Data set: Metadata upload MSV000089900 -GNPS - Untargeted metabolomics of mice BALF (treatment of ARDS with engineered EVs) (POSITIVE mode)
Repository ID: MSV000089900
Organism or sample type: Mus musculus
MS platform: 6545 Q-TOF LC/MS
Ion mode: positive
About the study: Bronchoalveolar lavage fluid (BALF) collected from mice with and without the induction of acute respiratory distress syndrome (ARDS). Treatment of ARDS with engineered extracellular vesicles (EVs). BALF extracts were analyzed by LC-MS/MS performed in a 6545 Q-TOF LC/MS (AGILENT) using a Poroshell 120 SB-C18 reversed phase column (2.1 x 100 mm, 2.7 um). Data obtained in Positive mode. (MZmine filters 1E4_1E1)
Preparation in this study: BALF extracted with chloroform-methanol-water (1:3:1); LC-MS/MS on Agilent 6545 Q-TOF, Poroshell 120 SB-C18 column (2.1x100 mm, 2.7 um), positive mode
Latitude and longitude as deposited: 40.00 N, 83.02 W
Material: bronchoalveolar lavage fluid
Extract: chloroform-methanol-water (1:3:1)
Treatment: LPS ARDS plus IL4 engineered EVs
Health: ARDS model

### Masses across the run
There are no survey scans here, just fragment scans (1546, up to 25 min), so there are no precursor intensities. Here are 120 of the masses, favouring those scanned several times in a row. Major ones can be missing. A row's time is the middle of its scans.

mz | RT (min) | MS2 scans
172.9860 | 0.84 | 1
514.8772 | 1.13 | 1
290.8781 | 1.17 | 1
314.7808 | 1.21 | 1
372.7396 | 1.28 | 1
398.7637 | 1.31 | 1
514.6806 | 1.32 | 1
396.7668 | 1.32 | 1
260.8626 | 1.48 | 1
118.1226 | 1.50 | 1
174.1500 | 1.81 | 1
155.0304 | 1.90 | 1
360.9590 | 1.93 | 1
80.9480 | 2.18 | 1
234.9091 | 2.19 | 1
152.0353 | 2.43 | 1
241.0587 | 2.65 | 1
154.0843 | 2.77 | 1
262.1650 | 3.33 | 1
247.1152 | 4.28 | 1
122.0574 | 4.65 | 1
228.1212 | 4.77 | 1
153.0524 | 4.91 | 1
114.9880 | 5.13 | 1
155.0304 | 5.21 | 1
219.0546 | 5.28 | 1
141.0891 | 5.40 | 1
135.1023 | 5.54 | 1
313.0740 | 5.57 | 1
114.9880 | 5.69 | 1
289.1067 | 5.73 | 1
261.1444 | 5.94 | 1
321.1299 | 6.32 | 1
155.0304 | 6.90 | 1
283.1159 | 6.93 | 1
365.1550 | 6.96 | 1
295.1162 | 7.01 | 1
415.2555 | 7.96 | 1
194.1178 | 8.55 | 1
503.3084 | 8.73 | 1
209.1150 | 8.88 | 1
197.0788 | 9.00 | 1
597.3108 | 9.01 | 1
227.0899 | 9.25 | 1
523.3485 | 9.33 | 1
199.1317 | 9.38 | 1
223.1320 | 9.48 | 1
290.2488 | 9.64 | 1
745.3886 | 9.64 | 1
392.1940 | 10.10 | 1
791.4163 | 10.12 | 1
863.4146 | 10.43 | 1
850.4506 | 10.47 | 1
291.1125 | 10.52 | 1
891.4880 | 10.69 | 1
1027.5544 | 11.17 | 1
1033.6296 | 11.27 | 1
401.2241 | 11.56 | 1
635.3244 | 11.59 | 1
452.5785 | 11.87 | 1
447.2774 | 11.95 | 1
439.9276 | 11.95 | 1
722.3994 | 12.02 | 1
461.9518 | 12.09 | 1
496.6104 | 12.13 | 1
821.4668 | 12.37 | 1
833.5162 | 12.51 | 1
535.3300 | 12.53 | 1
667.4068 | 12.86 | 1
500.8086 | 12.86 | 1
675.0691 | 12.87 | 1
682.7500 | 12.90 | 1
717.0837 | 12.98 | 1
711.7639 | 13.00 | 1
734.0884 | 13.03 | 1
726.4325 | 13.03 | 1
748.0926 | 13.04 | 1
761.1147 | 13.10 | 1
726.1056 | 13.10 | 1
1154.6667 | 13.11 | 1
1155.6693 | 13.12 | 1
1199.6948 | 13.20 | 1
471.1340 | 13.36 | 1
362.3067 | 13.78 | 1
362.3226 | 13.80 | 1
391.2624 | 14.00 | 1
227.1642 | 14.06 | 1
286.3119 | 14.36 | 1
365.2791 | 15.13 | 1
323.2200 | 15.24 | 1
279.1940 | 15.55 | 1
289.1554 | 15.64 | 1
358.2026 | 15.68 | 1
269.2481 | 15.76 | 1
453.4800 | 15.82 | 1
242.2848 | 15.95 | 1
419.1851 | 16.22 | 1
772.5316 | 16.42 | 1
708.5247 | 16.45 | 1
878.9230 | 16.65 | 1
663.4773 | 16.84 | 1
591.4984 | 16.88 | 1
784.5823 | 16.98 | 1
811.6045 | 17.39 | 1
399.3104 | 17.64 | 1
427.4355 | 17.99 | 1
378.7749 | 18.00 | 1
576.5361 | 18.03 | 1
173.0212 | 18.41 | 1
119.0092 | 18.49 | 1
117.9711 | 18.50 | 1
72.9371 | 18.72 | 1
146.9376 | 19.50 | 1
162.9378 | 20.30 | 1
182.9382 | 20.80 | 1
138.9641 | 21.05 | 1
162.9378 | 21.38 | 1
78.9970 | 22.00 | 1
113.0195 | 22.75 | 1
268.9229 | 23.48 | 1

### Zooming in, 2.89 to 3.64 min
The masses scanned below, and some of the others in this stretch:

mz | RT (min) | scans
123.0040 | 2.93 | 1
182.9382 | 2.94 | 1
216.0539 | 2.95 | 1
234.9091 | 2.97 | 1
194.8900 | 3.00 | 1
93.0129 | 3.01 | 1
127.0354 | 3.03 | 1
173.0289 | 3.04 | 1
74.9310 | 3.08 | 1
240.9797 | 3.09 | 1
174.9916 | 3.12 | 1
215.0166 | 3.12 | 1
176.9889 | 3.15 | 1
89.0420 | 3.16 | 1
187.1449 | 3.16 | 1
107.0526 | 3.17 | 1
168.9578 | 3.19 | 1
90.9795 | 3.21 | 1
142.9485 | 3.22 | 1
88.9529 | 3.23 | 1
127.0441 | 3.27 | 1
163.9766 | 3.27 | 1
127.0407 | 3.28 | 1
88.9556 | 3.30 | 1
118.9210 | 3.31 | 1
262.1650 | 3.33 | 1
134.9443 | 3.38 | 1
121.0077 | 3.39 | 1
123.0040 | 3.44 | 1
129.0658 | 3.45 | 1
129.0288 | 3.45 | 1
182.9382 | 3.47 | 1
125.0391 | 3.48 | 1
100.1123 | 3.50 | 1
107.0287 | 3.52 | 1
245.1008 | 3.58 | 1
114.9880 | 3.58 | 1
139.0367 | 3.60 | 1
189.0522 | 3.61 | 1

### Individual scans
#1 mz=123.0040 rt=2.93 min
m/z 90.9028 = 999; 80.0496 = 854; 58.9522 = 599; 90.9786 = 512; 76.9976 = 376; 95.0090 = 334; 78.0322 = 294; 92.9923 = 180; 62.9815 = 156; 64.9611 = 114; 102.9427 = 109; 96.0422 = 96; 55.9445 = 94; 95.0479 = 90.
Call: Reads as inorganic or metal-containing ion. A better scan would help confirm this.

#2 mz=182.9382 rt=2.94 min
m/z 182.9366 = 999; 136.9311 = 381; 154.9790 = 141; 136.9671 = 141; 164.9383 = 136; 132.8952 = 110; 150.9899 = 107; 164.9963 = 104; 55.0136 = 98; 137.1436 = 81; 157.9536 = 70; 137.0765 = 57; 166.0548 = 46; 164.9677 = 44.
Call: Reads as inorganic or metal-containing ion. A better scan would help confirm this.

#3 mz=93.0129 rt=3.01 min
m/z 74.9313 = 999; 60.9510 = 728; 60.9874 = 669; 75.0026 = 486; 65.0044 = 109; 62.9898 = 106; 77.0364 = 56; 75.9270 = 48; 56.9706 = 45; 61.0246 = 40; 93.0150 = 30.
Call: Precursor loses H2O to 75.0026, CH4O to 60.9874.

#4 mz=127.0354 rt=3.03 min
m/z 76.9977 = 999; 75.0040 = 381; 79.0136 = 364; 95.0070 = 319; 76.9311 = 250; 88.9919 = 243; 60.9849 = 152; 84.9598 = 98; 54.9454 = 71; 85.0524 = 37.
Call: Probably not a sample metabolite as such: magnesium adduct ion, MgC3H7N2O2+. A better scan would help confirm this.

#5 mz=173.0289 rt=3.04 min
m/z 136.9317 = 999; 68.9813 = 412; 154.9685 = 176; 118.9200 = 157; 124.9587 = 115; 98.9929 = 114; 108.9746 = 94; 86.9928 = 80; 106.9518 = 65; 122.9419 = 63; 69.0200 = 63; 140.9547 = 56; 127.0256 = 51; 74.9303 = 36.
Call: Reads as inorganic or metal-containing ion.

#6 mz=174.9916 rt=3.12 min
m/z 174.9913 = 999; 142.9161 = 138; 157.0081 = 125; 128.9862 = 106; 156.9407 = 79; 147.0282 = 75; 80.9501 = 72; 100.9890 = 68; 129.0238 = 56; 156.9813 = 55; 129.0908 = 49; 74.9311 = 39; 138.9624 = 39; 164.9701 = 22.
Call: Reads as inorganic or metal-containing ion. A better scan would help confirm this.

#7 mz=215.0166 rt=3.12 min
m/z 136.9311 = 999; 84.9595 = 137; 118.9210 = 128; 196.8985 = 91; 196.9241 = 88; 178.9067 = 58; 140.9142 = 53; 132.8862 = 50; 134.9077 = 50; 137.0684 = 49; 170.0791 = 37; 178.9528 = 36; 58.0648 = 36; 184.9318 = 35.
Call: Reads as inorganic or metal-containing ion. A better scan would help confirm this.

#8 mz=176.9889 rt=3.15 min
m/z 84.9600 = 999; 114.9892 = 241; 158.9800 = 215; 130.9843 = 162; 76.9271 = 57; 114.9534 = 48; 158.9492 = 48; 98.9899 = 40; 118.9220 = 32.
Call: Reads as inorganic or metal-containing ion.

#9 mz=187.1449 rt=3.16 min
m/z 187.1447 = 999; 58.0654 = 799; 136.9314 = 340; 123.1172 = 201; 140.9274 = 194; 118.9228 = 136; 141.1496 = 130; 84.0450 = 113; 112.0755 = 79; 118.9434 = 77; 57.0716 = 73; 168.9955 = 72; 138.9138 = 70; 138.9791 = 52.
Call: Best ion formula, uncertain: C9H19N2O2+. A better scan would help confirm this.

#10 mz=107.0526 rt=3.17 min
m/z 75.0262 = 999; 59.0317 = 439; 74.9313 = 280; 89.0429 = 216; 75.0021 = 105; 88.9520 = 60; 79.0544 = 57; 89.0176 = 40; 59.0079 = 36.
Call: Best ion formula, uncertain: C4H11OS+.
Fragment ions: 75.0262 C3H7S+ (CH4O lost); 89.0429 C4H9S+ (H2O lost)
Chance of each structure for C4H10OS [M+H]+: 35% Methionol, CSCCCO; 65% other

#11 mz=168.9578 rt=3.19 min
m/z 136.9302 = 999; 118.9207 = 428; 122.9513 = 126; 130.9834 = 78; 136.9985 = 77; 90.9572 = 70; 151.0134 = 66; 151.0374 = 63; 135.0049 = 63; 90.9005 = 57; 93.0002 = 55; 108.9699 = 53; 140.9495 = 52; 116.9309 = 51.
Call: Reads as inorganic or metal-containing ion. A better scan would help confirm this.

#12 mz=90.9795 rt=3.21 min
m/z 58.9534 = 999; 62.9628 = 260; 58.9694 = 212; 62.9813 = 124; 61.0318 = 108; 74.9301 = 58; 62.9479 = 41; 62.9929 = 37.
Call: Reads as inorganic or metal-containing ion.

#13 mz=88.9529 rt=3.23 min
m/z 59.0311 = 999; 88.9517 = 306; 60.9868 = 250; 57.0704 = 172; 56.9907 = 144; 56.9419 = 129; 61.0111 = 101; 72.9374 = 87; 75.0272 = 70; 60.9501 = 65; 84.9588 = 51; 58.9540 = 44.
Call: Reads as inorganic or metal-containing ion. A better scan would help confirm this.

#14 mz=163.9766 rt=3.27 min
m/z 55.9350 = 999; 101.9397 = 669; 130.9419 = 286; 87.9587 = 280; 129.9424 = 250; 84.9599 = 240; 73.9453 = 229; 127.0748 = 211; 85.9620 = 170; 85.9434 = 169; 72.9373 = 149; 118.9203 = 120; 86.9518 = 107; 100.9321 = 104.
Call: Reads as inorganic or metal-containing ion.

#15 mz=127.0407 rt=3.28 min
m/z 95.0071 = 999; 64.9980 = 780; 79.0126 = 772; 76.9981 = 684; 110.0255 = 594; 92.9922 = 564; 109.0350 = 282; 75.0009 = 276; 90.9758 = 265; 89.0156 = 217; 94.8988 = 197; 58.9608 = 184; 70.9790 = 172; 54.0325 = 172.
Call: Precursor loses C4H8 to 70.9790.

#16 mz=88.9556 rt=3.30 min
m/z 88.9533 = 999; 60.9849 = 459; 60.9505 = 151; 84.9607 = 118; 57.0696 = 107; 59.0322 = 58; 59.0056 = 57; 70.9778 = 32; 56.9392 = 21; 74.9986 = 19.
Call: Reads as inorganic or metal-containing ion.

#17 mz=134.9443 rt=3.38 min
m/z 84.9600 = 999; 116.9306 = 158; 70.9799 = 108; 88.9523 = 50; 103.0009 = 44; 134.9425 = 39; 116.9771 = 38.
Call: Reads as inorganic or metal-containing ion.

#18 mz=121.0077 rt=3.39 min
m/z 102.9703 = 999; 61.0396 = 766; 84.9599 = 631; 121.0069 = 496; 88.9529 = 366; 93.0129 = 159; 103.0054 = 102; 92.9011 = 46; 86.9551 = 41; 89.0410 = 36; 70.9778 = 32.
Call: Reads as inorganic or metal-containing ion.

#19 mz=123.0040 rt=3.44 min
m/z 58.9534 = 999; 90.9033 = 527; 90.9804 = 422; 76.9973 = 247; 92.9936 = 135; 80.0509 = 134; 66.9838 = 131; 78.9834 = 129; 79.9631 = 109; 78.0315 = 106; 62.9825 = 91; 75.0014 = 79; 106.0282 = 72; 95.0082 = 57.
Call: Reads as inorganic or metal-containing ion. A better scan would help confirm this.

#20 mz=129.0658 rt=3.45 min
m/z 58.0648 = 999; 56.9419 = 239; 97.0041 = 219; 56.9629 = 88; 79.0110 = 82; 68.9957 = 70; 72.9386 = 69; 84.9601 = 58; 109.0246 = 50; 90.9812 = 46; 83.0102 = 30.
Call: Likely formula C5H8N2O2 ([M+H]+, ion C5H9N2O2+).
Fragment ions: 58.0648 C3H8N+ (C2HNO2 lost)
Chance of each structure for C5H8N2O2 [M+H]+: 23% 5,5-Dimethylhydantoin, CC1(C)NC(=O)NC1=O; 7% 4-ethyl-5-hydroxy-1,3-dihydroimidazol-2-one, CCc1[nH]c(=O)[nH]c1O; 70% other

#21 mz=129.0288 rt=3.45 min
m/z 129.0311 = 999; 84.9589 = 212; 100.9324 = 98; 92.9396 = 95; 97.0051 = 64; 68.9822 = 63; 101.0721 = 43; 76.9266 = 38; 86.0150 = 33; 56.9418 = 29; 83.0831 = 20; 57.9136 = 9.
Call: Reads as inorganic or metal-containing ion. A better scan would help confirm this.

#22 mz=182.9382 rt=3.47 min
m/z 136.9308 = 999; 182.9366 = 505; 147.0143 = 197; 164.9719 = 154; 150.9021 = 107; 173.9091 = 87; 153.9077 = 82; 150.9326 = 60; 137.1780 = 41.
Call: Best ion formula, uncertain: C5H2ClNaO2P+. A better scan would help confirm this.

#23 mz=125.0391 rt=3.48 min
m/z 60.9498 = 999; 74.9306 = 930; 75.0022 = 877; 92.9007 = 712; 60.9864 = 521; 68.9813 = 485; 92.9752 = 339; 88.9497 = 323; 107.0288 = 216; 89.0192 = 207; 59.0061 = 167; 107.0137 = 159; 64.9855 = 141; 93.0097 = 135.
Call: Probably not a sample metabolite as such: aluminium adduct ion, AlC2H10O4+. A better scan would help confirm this.

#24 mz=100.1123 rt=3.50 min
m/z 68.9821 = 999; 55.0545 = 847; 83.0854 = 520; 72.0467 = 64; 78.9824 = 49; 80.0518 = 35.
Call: The ion is C6H14N+.
Fragment ions: 55.0545 C4H7+ (C2H7N lost); 83.0854 C6H11+ (NH3 lost)

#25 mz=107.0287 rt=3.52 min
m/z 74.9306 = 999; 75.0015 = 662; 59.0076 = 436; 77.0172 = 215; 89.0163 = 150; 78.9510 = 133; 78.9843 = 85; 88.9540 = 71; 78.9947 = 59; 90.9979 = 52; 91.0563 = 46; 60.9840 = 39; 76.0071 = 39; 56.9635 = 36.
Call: Precursor loses CH2O to 77.0172, CH4O to 75.0015.

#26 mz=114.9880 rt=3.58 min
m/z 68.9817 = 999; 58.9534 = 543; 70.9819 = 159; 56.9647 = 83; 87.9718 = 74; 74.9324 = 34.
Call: Reads as inorganic or metal-containing ion.

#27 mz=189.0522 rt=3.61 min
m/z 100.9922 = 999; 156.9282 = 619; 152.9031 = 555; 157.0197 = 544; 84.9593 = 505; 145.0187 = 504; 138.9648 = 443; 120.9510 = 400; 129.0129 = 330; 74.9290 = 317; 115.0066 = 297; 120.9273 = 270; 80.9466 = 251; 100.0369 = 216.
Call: Best ion formula, uncertain: C6H9N2O5+. This spectrum alone may not be enough to confirm it. Some main peaks are unassigned, so the spectrum may be mixed.

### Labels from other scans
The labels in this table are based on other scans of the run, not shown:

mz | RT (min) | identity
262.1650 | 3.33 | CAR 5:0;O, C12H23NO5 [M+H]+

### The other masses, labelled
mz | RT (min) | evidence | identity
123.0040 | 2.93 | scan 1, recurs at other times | probably an inorganic or metal-containing ion (perhaps background, or a peak's tail)
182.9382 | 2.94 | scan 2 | probably an inorganic or metal-containing ion
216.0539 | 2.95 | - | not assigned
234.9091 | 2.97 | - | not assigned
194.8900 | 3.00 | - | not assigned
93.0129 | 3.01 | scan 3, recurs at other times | not assigned (perhaps background, or a peak's tail)
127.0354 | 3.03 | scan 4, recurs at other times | probably a magnesium adduct ion (perhaps background, or a peak's tail)
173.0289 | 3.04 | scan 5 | probably an inorganic or metal-containing ion
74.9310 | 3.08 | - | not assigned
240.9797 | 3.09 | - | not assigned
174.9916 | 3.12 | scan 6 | probably an inorganic or metal-containing ion
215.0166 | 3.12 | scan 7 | probably an inorganic or metal-containing ion
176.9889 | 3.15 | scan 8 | probably an inorganic or metal-containing ion
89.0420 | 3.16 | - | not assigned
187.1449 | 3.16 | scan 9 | tentatively C9H19N2O2+
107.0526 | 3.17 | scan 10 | tentatively C4H11OS+
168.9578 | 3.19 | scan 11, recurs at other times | probably an inorganic or metal-containing ion (perhaps background, or a peak's tail)
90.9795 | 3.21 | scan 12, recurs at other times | probably an inorganic or metal-containing ion (perhaps background, or a peak's tail)
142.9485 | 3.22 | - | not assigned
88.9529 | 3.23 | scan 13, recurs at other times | probably an inorganic or metal-containing ion (perhaps background, or a peak's tail)
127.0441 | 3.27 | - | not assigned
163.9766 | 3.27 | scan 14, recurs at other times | probably an inorganic or metal-containing ion (perhaps background, or a peak's tail)
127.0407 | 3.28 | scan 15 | not assigned
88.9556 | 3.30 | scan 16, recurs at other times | probably an inorganic or metal-containing ion (perhaps background, or a peak's tail)
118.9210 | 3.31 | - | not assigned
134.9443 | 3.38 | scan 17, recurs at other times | probably an inorganic or metal-containing ion (perhaps background, or a peak's tail)
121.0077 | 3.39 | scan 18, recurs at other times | probably an inorganic or metal-containing ion (perhaps background, or a peak's tail)
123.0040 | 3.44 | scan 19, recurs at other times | probably an inorganic or metal-containing ion (perhaps background, or a peak's tail)
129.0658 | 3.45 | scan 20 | probably C5H8N2O2 [M+H]+
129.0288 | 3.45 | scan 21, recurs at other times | probably an inorganic or metal-containing ion (perhaps background, or a peak's tail)
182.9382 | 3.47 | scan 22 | tentatively C5H2ClNaO2P+
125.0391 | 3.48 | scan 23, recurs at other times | probably an aluminium adduct ion (perhaps background, or a peak's tail)
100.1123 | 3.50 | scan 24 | C6H14N+
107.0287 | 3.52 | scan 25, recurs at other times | not assigned (perhaps background, or a peak's tail)
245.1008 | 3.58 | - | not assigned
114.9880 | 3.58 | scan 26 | probably an inorganic or metal-containing ion
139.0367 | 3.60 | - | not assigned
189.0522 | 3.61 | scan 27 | tentatively C6H9N2O5+ (the spectrum may be mixed)